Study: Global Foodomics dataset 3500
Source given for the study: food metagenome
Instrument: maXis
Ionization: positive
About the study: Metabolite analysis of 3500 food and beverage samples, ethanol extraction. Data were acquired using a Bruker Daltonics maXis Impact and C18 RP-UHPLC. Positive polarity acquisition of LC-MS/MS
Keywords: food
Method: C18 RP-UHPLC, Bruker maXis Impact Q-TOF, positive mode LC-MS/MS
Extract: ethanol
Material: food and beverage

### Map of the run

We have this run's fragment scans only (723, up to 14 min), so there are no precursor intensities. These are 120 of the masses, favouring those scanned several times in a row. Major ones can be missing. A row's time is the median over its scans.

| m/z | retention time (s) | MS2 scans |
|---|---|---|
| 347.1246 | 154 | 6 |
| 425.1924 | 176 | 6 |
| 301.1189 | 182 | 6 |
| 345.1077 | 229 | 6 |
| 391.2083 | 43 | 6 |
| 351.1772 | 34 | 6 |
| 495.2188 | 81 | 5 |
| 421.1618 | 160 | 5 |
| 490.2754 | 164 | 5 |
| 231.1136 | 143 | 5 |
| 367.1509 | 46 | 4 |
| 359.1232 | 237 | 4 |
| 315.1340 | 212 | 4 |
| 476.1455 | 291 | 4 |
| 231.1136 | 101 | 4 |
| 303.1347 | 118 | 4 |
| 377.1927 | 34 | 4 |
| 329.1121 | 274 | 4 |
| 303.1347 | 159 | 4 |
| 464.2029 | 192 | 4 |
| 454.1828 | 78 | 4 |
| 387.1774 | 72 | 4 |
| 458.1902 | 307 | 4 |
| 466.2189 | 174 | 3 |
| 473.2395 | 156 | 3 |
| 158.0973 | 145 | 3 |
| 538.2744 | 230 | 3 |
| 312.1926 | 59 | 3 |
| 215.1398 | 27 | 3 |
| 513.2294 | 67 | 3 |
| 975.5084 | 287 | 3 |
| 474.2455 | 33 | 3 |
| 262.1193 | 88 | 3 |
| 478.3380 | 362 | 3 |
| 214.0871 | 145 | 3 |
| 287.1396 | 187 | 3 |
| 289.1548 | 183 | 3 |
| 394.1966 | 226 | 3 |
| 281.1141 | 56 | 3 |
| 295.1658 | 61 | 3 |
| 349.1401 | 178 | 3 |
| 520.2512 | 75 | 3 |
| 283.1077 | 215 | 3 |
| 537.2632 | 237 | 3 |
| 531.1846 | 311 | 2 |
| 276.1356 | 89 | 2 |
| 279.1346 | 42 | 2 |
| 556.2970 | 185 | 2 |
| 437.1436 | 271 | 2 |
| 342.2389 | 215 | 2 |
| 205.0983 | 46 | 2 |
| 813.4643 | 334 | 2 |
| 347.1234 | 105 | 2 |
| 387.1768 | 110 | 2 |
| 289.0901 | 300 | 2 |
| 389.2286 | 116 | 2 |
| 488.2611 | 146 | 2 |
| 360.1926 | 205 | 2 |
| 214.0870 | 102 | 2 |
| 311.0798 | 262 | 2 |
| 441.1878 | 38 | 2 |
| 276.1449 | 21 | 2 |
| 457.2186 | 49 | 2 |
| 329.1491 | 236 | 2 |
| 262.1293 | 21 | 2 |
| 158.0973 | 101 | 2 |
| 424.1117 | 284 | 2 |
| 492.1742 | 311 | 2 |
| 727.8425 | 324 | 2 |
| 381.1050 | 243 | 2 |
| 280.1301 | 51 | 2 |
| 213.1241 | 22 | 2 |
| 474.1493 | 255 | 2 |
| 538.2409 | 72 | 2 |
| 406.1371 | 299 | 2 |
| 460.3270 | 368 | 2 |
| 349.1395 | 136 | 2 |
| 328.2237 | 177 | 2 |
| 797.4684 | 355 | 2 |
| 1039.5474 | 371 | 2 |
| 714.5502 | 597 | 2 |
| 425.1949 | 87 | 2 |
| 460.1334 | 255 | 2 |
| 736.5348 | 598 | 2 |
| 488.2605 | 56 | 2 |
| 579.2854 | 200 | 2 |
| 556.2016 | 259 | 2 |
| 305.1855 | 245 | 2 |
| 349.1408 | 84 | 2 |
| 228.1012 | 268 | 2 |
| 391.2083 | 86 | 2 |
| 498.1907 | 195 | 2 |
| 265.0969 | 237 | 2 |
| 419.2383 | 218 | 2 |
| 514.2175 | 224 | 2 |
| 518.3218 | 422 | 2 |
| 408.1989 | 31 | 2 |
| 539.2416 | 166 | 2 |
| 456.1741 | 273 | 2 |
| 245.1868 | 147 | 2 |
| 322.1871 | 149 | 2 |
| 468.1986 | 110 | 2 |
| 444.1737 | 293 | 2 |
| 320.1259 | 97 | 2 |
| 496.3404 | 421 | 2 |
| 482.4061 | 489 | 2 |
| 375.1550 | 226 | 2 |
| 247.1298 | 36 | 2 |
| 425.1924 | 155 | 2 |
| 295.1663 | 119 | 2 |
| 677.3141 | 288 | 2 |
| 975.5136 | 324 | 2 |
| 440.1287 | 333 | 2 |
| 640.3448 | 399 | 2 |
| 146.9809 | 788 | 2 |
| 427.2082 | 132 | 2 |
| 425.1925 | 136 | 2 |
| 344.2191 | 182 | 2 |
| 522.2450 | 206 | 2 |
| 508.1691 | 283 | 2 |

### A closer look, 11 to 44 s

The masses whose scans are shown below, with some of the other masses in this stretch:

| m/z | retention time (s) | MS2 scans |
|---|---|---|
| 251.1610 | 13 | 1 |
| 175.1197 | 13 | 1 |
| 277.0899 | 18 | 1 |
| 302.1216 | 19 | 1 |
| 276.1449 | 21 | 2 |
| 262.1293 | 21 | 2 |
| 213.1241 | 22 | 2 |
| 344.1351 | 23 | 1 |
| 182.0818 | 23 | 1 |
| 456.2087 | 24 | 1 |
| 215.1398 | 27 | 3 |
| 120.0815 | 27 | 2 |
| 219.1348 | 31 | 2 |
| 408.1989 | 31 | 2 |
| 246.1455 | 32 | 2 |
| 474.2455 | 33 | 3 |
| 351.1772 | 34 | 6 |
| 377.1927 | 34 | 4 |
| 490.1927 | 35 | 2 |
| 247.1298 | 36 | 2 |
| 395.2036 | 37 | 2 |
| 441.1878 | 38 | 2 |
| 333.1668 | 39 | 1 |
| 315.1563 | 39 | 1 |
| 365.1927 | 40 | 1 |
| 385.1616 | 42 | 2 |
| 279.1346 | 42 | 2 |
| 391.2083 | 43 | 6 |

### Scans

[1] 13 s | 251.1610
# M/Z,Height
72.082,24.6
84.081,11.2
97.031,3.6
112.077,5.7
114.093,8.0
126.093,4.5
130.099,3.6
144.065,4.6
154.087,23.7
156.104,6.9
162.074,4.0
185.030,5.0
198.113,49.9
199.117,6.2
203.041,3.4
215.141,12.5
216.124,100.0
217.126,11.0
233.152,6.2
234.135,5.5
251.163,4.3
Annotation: C10H23N2O5+; most likely C10H22N2O5 as [M+H]+. No structure assigned. Confidence 0.98. Likely class: Organooxygen compounds.
Annotated peaks:
84.081 = C5H10N+
112.077 = C6H10NO+
126.093 = C7H12NO+
154.087 = C8H12NO2+
198.113 = C10H16NO3+ (2 H2O + NH3 lost)
215.141 = C10H19N2O3+ (2 H2O lost)
216.124 = C10H18NO4+ (H2O + NH3 lost)
234.135 = C10H20NO5+ (NH3 lost)
251.163 = C10H23N2O5+ precursor
Structure candidates for C10H22N2O5 [M+H]+, most likely first:
NCCCCNCC(=O)C(O)C(O)C(O)CO (in silico) (0.10)
NCCCCNCC1(O)OCC(O)C(O)C1O (in silico) (0.06)
NCCCCNC(C=O)C(O)C(O)C(O)CO (in silico) (0.04)
something else (0.80)

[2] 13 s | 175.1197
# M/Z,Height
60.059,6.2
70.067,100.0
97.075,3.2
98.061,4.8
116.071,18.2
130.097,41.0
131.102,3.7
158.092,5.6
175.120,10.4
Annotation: [M+H]+ of C6H14N4O2, probably Arginine, NC(N)=NCCCC(N)C(=O)O. Much of the strong signal is not assigned to this ion.

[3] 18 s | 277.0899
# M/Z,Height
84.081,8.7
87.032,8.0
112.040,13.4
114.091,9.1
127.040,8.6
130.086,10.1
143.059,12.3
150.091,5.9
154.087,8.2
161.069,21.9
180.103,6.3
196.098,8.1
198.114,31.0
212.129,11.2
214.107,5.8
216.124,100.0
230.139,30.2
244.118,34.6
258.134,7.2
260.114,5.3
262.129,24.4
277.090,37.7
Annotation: The ion is C9H18NaO8+. A better scan would help confirm this. Much of the strong signal is not assigned to this ion.

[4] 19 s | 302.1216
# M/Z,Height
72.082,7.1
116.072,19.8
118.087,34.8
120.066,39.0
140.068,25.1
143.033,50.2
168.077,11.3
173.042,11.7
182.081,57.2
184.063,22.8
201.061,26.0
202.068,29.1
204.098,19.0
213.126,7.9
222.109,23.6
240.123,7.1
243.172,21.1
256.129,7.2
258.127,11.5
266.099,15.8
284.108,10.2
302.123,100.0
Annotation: C11H21NNaO7+; most likely C11H21NO7 as [M+Na]+. No structure assigned. A better scan would help confirm this. Confidence 0.90.
Annotated peaks:
116.072 = C5H10NO2+
118.087 = C5H12NO2+
120.066 = C4H10NO3+
143.033 = C4H8NaO4+
173.042 = C5H10NaO5+
182.081 = C9H12NO3+
240.123 = C10H19NNaO4+ (CH2O3 lost)
302.123 = C11H21NNaO7+ precursor
Structure candidates for C11H21NO7 [M+Na]+, most likely first:
CC(C)C(NC(C=O)C(O)C(O)C(O)CO)C(=O)O (0.15)
something else (0.85)

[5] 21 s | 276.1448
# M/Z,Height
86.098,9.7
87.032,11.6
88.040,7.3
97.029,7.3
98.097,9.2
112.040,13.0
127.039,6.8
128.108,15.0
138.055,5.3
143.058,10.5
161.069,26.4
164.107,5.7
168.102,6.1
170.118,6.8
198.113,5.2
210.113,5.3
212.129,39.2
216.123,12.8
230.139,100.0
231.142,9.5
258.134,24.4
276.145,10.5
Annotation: The ion is C12H22NO6+. Confidence 1.00.
Annotated peaks:
86.098 = C5H12N+
88.040 = C3H6NO2+
97.029 = C5H5O2+
98.097 = C6H12N+
112.040 = C5H6NO2+
127.039 = C6H7O3+
128.108 = C7H14NO+
138.055 = C7H8NO2+
164.107 = C10H14NO+
168.102 = C9H14NO2+
170.118 = C9H16NO2+
198.113 = C10H16NO3+ (C2H6O3 lost)
210.113 = C11H16NO3+
212.129 = C11H18NO3+ (CH2O2 + H2O lost)
216.123 = C10H18NO4+ (C2H4O2 lost)
230.139 = C11H20NO4+ (CH2O2 lost)
258.134 = C12H20NO5+ (H2O lost)
276.145 = C12H22NO6+ precursor

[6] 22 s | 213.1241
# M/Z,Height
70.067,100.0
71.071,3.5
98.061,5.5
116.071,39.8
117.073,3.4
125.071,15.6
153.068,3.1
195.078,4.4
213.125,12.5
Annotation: The ion is C10H17N2O3+. A better scan would help confirm this.

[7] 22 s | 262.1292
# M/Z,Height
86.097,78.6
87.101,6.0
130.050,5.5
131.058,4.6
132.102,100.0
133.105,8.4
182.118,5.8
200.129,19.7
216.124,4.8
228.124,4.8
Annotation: The ion is C11H20NO6+. Confidence 1.00.
Annotated peaks:
86.097 = C5H12N+
130.050 = C5H8NO3+
132.102 = C6H14NO2+
182.118 = C10H16NO2+ (CH4O4 lost)
200.129 = C10H18NO3+ (CH2O3 lost)
216.124 = C10H18NO4+ (CH2O2 lost)

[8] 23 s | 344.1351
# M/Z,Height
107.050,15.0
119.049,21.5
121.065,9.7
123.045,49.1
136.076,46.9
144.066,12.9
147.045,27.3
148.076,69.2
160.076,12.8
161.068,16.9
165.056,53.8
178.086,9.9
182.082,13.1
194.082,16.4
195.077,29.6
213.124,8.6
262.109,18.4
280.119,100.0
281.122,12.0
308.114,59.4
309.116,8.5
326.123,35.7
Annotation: [M+H]+ of C15H21NO8; probably N-Fructosyl tyrosine, O=C(O)C(Cc1ccc(O)cc1)NCC1(O)OC(CO)C(O)C1O or a near isomer. Confidence 0.80. Likely class: Carboxylic acids and derivatives.
Annotated peaks:
107.050 = C7H7O+
119.049 = C8H7O+
121.065 = C8H9O+
123.045 = C7H7O2+
136.076 = C8H10NO+
144.066 = C6H10NO3+
147.045 = C9H7O2+
148.076 = C9H10NO+
160.076 = C10H10NO+
165.056 = C9H9O3+
182.082 = C9H12NO3+
194.082 = C10H12NO3+
262.109 = C14H16NO4+
280.119 = C14H18NO5+ (CH2O2 + H2O lost)
308.114 = C15H18NO6+ (2 H2O lost)
326.123 = C15H20NO7+ (H2O lost)
Structure candidates for C15H21NO8 [M+H]+, most likely first:
N-(1-deoxy-fructopyranos-1-yl)-tyrosine betaine, O=C(O)C(Cc1ccc(O)cc1)NCC1(O)OCC(O)C(O)C1O (0.16)
N-Fructosyl tyrosine, O=C(O)C(Cc1ccc(O)cc1)NCC1(O)OC(CO)C(O)C1O (0.16)
O=C(O)C(Cc1ccc(O)cc1)NCC(=O)C(O)C(O)C(O)CO (0.04)
something else (0.64)

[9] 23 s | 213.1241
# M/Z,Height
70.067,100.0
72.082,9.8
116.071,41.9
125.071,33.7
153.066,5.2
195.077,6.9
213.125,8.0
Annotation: The ion is C10H17N2O3+. A better scan would help confirm this. Much of the strong signal is not assigned to this ion.

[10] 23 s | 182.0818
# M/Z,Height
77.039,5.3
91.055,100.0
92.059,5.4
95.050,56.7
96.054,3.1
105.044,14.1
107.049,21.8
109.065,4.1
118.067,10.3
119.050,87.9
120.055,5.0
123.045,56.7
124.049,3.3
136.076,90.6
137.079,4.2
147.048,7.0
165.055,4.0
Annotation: Putatively Tyrosine (C9H11NO3, [M+H]+): NC(Cc1ccc(O)cc1)C(=O)O.
Annotated peaks:
77.039 = C6H5+ phenyl
91.055 = C7H7+ benzyl/tropylium
95.050 = C6H7O+ (*c1ccc(O)cc1)
107.049 = C7H7O+ hydroxybenzyl
109.065 = C7H9O+ (*Cc1ccc(O)cc1)
118.067 = C8H8N+ (CH2O2 + H2O lost)
119.050 = C8H7O+ (CH5NO2 lost)
123.045 = C7H7O2+ (C2H5NO lost)
136.076 = C8H10NO+ tyrosine immonium
165.055 = C9H9O3+ (NH3 lost)

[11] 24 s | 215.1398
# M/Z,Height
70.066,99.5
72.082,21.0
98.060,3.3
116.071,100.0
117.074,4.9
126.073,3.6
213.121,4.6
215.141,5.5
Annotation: C10H19N2O3+; most likely C10H18N2O3 as [M+H]+. No structure assigned. A better scan would help confirm this. Confidence 0.93.
Annotated peaks:
72.082 = C4H10N+
116.071 = C5H10NO2+ (C5H9NO lost)
215.141 = C10H19N2O3+ precursor

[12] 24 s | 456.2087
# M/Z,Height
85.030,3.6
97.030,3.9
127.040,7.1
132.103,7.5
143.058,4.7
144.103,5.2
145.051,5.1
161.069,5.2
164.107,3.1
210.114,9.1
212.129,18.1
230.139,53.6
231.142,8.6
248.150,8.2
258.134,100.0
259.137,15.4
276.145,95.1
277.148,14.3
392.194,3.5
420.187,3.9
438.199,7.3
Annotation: C18H34NO12+; most likely C18H33NO12 as [M+H]+. No structure assigned. Confidence 0.98.
Annotated peaks:
127.040 = C6H7O3+
132.103 = C6H14NO2+
144.103 = C7H14NO2+
145.051 = C6H9O4+
210.114 = C11H16NO3+
212.129 = C11H18NO3+
230.139 = C11H20NO4+
248.150 = C11H22NO5+
258.134 = C12H20NO5+
276.145 = C12H22NO6+
438.199 = C18H32NO11+ (H2O lost)
Structure candidates for C18H33NO12 [M+H]+, most likely first:
CC(C)CC(NCC1(O)OCC(O)C(OC2OC(CO)C(O)C(O)C2O)C1O)C(=O)O (0.23)
CC(C)CC(NCC1(O)OC(CO)C(OC2OC(CO)C(O)C(O)C2O)C1O)C(=O)O (0.13)
something else (0.64)

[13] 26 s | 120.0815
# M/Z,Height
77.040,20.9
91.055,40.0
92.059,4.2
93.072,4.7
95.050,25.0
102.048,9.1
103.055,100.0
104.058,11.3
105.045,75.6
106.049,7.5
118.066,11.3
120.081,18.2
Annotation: The ion is C8H10N+. Confidence 1.00.
Annotated peaks:
77.040 = C6H5+ (C2H5N lost)
91.055 = C7H7+ (CH3N lost)
103.055 = C8H7+ (NH3 lost)
120.081 = C8H10N+ precursor

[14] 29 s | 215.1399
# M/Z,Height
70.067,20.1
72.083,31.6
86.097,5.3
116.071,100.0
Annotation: C10H19N2O3+; most likely C10H18N2O3 as [M+H]+. No structure assigned. A better scan would help confirm this. Confidence 0.84.
Annotated peaks:
86.097 = C5H12N+
116.071 = C5H10NO2+ (C5H9NO lost)
Structure candidates for C10H18N2O3 [M+H]+, most likely first:
Valylproline, CC(C)C(N)C(=O)N1CCCC1C(=O)O (0.23)
1-[2-(propan-2-ylamino)acetyl]pyrrolidine-2-carboxylic acid, CC(C)NCC(=O)N1CCCC1C(=O)O (0.03)
something else (0.74)

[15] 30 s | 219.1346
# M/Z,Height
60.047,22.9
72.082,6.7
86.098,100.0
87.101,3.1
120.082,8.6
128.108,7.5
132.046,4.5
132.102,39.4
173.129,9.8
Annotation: C9H19N2O4+; most likely C9H18N2O4 as [M+H]+. No structure assigned. Confidence 1.00. Likely class: Carboxylic acids and derivatives.
Annotated peaks:
86.098 = C5H12N+
128.108 = C7H14NO+ (C2H5NO3 lost)
132.102 = C6H14NO2+ (C3H5NO2 lost)
173.129 = C8H17N2O2+ (CH2O2 lost)

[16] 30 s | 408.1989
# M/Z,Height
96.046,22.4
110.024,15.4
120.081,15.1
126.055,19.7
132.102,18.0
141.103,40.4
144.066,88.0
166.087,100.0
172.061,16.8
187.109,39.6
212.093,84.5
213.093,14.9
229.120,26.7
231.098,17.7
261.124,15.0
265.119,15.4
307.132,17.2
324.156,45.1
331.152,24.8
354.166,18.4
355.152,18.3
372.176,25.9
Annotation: C16H30N3O9+; most likely C16H29N3O9 as [M+H]+. No structure assigned. Confidence 0.78.
Annotated peaks:
96.046 = C5H6NO+
110.024 = C5H4NO2+
120.081 = C8H10N+
126.055 = C6H8NO2+
132.102 = C6H14NO2+
141.103 = C7H13N2O+
144.066 = C6H10NO3+
166.087 = C9H12NO2+
172.061 = C7H10NO4+
187.109 = C8H15N2O3+
212.093 = C10H14NO4+
229.120 = C10H17N2O4+
231.098 = C9H15N2O5+
261.124 = C14H17N2O3+
265.119 = C13H17N2O4+
307.132 = C15H19N2O5+
324.156 = C15H22N3O5+
331.152 = C14H23N2O7+ (C2H7NO2 lost)
354.166 = C16H24N3O6+ (3 H2O lost)
355.152 = C16H23N2O7+ (2 H2O + NH3 lost)

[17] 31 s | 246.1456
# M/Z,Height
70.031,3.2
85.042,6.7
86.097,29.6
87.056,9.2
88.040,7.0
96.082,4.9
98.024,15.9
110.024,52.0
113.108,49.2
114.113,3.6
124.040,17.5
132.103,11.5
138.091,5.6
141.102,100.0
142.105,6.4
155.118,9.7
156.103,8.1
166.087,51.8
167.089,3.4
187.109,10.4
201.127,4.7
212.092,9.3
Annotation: [M+H]+ of C10H19N3O4; a weak lead is Asn-Leu, CC(C)CC(NC(=O)C(N)CC(N)=O)C(=O)O or something close to it. Confidence 0.64.
Annotated peaks:
86.097 = C5H12N+
87.056 = C3H7N2O+
88.040 = C3H6NO2+
96.082 = C6H10N+
98.024 = C4H4NO2+
110.024 = C5H4NO2+
113.108 = C6H13N2+
124.040 = C6H6NO2+
132.103 = C6H14NO2+
138.091 = C8H12NO+
141.102 = C7H13N2O+
155.118 = C8H15N2O+ (C2H5NO3 lost)
156.103 = C8H14NO2+ (C2H6N2O2 lost)
166.087 = C9H12NO2+
187.109 = C8H15N2O3+ (C2H5NO lost)

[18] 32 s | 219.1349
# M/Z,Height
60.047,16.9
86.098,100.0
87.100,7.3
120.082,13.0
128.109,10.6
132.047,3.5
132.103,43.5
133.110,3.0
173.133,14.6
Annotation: C9H19N2O4+; most likely C9H18N2O4 as [M+H]+. No structure assigned. A better scan would help confirm this. Confidence 0.93.
Annotated peaks:
86.098 = C5H12N+
132.103 = C6H14NO2+ (C3H5NO2 lost)
Structure candidates for C9H18N2O4 [M+H]+, most likely first:
Serylleucine, CC(C)CC(NC(=O)C(N)CO)C(=O)O (0.17)
Ser-Ile, CCC(C)C(NC(=O)C(N)CO)C(=O)O (0.05)
Leu-Ser, CC(C)CC(N)C(=O)NC(CO)C(=O)O (0.03)
something else (0.75)

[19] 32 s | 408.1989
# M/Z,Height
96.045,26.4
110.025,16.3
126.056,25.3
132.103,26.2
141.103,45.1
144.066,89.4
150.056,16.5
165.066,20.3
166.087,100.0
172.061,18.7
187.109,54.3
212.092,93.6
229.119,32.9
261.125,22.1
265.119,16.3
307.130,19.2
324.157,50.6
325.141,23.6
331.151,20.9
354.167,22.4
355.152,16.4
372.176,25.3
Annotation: C16H30N3O9+; most likely C16H29N3O9 as [M+H]+. No structure assigned. Confidence 0.78.
Annotated peaks:
96.045 = C5H6NO+
110.025 = C5H4NO2+
126.056 = C6H8NO2+
132.103 = C6H14NO2+
141.103 = C7H13N2O+
144.066 = C6H10NO3+
150.056 = C8H8NO2+
165.066 = C8H9N2O2+
166.087 = C9H12NO2+
172.061 = C7H10NO4+
187.109 = C8H15N2O3+
212.092 = C10H14NO4+
229.119 = C10H17N2O4+
261.125 = C14H17N2O3+
265.119 = C13H17N2O4+
307.130 = C15H19N2O5+
324.157 = C15H22N3O5+
325.141 = C15H21N2O6+
331.151 = C14H23N2O7+ (C2H7NO2 lost)
354.167 = C16H24N3O6+ (3 H2O lost)
355.152 = C16H23N2O7+ (2 H2O + NH3 lost)
372.176 = C16H26N3O7+ (2 H2O lost)

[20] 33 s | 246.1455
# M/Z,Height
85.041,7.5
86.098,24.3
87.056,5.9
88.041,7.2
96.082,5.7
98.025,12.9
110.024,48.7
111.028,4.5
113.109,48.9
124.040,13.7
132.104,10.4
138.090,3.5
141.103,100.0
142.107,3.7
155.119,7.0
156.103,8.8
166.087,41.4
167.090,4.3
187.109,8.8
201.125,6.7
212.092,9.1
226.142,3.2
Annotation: [M+H]+ of C10H19N3O4; a weak lead is Asn-Leu, CC(C)CC(NC(=O)C(N)CC(N)=O)C(=O)O or something close to it. Confidence 0.64.
Annotated peaks:
85.041 = C3H5N2O+
87.056 = C3H7N2O+
88.041 = C3H6NO2+
98.025 = C4H4NO2+
110.024 = C5H4NO2+
113.109 = C6H13N2+
124.040 = C6H6NO2+
141.103 = C7H13N2O+
155.119 = C8H15N2O+ (C2H5NO3 lost)
156.103 = C8H14NO2+ (C2H6N2O2 lost)
166.087 = C9H12NO2+
187.109 = C8H15N2O3+ (C2H5NO lost)
201.125 = C9H17N2O3+ (CH3NO lost)

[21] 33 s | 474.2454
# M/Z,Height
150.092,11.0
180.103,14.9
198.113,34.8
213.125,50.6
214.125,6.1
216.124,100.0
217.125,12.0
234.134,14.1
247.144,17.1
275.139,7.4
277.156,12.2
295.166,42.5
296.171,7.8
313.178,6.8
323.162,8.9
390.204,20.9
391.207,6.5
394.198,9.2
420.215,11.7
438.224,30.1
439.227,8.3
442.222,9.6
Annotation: C21H36N3O9+; most likely C21H35N3O9 as [M+H]+. No structure assigned. Confidence 0.94.
Annotated peaks:
150.092 = C9H12NO+
180.103 = C10H14NO2+
198.113 = C10H16NO3+
213.125 = C10H17N2O3+
216.124 = C10H18NO4+
234.134 = C10H20NO5+
247.144 = C14H19N2O2+
277.156 = C15H21N2O3+
295.166 = C15H23N2O4+
313.178 = C15H25N2O5+
323.162 = C16H23N2O5+
390.204 = C20H28N3O5+
394.198 = C19H28N3O6+
420.215 = C21H30N3O6+ (3 H2O lost)
438.224 = C21H32N3O7+ (2 H2O lost)
442.222 = C20H32N3O8+ (CH4O lost)
Structure candidates for C21H35N3O9 [M+H]+, most likely first:
CC(C)C(NCC(=O)C(O)C(O)C(O)CO)C(=O)N1CCCC1C(=O)N1CCCC1C(=O)O (in silico) (0.21)
something else (0.79)

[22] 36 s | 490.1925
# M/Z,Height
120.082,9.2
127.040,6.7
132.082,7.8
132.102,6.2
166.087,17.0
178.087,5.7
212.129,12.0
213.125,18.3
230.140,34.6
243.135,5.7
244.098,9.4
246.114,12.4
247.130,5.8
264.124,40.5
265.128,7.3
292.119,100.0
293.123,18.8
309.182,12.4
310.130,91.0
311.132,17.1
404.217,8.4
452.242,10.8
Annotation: C21H32NO12+; most likely C21H31NO12 as [M+H]+. No structure assigned. Confidence 0.94.
Annotated peaks:
120.082 = C8H10N+
127.040 = C6H7O3+
132.082 = C9H10N+
132.102 = C6H14NO2+
166.087 = C9H12NO2+
178.087 = C10H12NO2+
212.129 = C11H18NO3+
230.140 = C11H20NO4+
244.098 = C14H14NO3+
246.114 = C14H16NO3+
264.124 = C14H18NO4+
292.119 = C15H18NO5+
310.130 = C15H20NO6+
Structure candidates for C21H31NO12 [M+H]+, most likely first:
O=C(O)C(Cc1ccccc1)NCC1(O)OCC(O)C(OC2OC(CO)C(O)C(O)C2O)C1O (0.24)
O=C(O)C(Cc1ccccc1)NCC1(O)OC(CO)C(OC2OC(CO)C(O)C(O)C2O)C1O (in silico) (0.06)
something else (0.70)

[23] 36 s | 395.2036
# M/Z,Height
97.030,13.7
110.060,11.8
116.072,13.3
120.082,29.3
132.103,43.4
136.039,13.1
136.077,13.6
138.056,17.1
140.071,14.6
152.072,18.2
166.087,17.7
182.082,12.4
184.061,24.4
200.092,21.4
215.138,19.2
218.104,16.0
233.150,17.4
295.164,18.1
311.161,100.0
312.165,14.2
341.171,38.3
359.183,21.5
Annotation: C16H31N2O9+; most likely C16H30N2O9 as [M+H]+. No structure assigned. Confidence 0.85.
Annotated peaks:
97.030 = C5H5O2+
110.060 = C6H8NO+
116.072 = C5H10NO2+
120.082 = C8H10N+
132.103 = C6H14NO2+
136.039 = C7H6NO2+
136.077 = C8H10NO+
138.056 = C7H8NO2+
140.071 = C7H10NO2+
152.072 = C8H10NO2+
166.087 = C9H12NO2+
182.082 = C9H12NO3+
184.061 = C8H10NO4+
200.092 = C9H14NO4+
218.104 = C9H16NO5+
233.150 = C10H21N2O4+
311.161 = C15H23N2O5+
341.171 = C16H25N2O6+ (3 H2O lost)
359.183 = C16H27N2O7+ (2 H2O lost)

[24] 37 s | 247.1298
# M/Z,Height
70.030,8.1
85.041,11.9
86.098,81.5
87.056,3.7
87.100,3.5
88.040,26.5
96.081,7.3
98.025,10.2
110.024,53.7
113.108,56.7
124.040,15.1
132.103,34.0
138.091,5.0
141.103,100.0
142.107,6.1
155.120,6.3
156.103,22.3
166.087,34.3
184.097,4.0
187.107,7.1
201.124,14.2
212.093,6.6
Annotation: Level 3: C10H18N2O5 | [M+H]+ | aspartylleucine or isomer | CC(C)CC(NC(=O)C(N)CC(=O)O)C(=O)O.
Annotated peaks:
85.041 = C3H5N2O+
86.098 = C5H12N+
87.056 = C3H7N2O+
88.040 = C3H6NO2+
98.025 = C4H4NO2+
110.024 = C5H4NO2+
113.108 = C6H13N2+
124.040 = C6H6NO2+
132.103 = C6H14NO2+
141.103 = C7H13N2O+
156.103 = C8H14NO2+ (C2H5NO3 lost)
166.087 = C9H12NO2+
184.097 = C9H14NO3+ (CH5NO2 lost)
201.124 = C9H17N2O3+ (CH2O2 lost)
212.093 = C10H14NO4+ (H2O + NH3 lost)

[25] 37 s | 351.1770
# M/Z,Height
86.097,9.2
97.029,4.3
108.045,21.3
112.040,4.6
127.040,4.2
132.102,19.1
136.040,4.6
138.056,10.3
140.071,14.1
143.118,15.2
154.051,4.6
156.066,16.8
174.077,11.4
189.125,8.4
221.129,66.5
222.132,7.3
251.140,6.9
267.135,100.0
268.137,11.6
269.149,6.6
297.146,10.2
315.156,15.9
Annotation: C14H27N2O8+; most likely C14H26N2O8 as [M+H]+. No structure assigned. Confidence 0.98.
Annotated peaks:
86.097 = C5H12N+
97.029 = C5H5O2+
108.045 = C6H6NO+
112.040 = C5H6NO2+
127.040 = C6H7O3+
132.102 = C6H14NO2+
136.040 = C7H6NO2+
138.056 = C7H8NO2+
140.071 = C7H10NO2+
143.118 = C7H15N2O+
154.051 = C7H8NO3+
156.066 = C7H10NO3+
174.077 = C7H12NO4+
189.125 = C8H17N2O3+
221.129 = C12H17N2O2+
251.140 = C13H19N2O3+
267.135 = C13H19N2O4+
297.146 = C14H21N2O5+ (3 H2O lost)
315.156 = C14H23N2O6+ (2 H2O lost)
Structure candidates for C14H26N2O8 [M+H]+, most likely first:
CC(C)CC(NC(=O)CNCC(=O)C(O)C(O)C(O)CO)C(=O)O (in silico) (0.08)
CCC(C)C(NC(=O)CNCC(=O)C(O)C(O)C(O)CO)C(=O)O (in silico) (0.06)
something else (0.86)

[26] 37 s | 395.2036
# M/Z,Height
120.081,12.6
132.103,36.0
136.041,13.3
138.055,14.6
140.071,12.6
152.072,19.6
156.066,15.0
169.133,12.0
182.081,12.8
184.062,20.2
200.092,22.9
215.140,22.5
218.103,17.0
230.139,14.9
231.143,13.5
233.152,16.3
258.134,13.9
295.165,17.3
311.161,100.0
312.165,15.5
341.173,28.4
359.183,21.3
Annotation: C16H31N2O9+; most likely C16H30N2O9 as [M+H]+. No structure assigned. Confidence 0.85.
Annotated peaks:
120.081 = C8H10N+
132.103 = C6H14NO2+
136.041 = C7H6NO2+
138.055 = C7H8NO2+
140.071 = C7H10NO2+
152.072 = C8H10NO2+
156.066 = C7H10NO3+
182.081 = C9H12NO3+
184.062 = C8H10NO4+
200.092 = C9H14NO4+
215.140 = C10H19N2O3+
218.103 = C9H16NO5+
230.139 = C11H20NO4+
233.152 = C10H21N2O4+
258.134 = C12H20NO5+
295.165 = C15H23N2O4+
311.161 = C15H23N2O5+
341.173 = C16H25N2O6+ (3 H2O lost)
359.183 = C16H27N2O7+ (2 H2O lost)

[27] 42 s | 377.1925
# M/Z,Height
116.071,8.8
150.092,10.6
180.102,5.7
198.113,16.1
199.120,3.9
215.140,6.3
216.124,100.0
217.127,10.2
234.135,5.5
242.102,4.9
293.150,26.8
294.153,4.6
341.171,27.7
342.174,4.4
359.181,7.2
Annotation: Elutes with scan 23, and the two masses fit one molecule, C16H30N2O9, as [M+H]+ there and [M+H-H2O]+ here. So this ion is probably C16H29N2O8+.
Annotated peaks:
116.071 = C5H10NO2+
150.092 = C9H12NO+
180.102 = C10H14NO2+
198.113 = C10H16NO3+
215.140 = C10H19N2O3+
216.124 = C10H18NO4+
234.135 = C10H20NO5+
293.150 = C15H21N2O4+
341.171 = C16H25N2O6+ (2 H2O lost)
359.181 = C16H27N2O7+ (H2O lost)
Structure candidates for C16H28N2O8 [M+H]+, most likely first:
CC(C)C(NCC(=O)C(O)C(O)C(O)CO)C(=O)N1CCCC1C(=O)O (in silico) (0.14)
something else (0.86)

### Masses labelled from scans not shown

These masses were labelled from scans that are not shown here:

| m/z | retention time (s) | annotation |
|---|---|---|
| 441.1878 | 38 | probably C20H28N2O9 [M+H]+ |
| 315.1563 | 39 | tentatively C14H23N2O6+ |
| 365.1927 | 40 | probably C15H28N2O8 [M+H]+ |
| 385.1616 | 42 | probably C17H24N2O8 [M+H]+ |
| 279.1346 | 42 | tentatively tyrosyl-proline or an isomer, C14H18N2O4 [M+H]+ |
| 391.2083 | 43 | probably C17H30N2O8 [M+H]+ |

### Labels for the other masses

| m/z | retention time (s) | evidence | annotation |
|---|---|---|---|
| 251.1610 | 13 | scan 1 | probably C10H22N2O5 [M+H]+ |
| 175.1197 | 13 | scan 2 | likely Arginine, C6H14N4O2 [M+H]+ (the spectrum may be mixed) |
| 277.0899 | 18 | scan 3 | probably C9H18NaO8+ (the spectrum may be mixed) |
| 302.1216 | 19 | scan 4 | probably C11H21NO7 [M+Na]+ |
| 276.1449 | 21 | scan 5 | C12H22NO6+ |
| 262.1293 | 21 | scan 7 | C11H20NO6+ |
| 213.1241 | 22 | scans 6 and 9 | probably C10H17N2O3+ |
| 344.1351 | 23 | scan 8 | likely N-Fructosyl tyrosine or an isomer, C15H21NO8 [M+H]+ |
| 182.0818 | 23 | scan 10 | putatively Tyrosine, C9H11NO3 [M+H]+ |
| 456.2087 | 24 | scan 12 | probably C18H33NO12 [M+H]+ |
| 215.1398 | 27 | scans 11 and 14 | probably C10H18N2O3 [M+H]+ |
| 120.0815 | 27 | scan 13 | C8H10N+ |
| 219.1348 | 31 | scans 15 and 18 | probably C9H18N2O4 [M+H]+ |
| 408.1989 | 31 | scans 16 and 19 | probably C16H29N3O9 [M+H]+ |
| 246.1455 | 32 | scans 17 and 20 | tentatively Asn-Leu or an isomer, C10H19N3O4 [M+H]+ |
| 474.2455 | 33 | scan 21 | probably C21H35N3O9 [M+H]+ |
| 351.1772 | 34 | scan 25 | probably C14H26N2O8 [M+H]+ |
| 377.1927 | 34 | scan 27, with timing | probably [M+H-H2O]+ of the molecule that gives 395.2036 (C16H30N2O9) |
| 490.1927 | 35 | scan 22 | probably C21H31NO12 [M+H]+ |
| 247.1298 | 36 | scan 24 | tentatively aspartylleucine or an isomer, C10H18N2O5 [M+H]+ |
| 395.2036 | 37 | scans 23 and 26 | probably C16H30N2O9 [M+H]+ |
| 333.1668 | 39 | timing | probably [M+H-H2O]+ of the molecule that gives 351.1772 (C14H26N2O8) |

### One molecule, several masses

- At 34 s, 2 masses probably come from one molecule, C14H26N2O8: 351.1772 [M+H]+ and 333.1668 [M+H-H2O]+.
- At 37 s, 2 masses probably come from one molecule, C16H30N2O9: 395.2036 [M+H]+ and 377.1927 [M+H-H2O]+.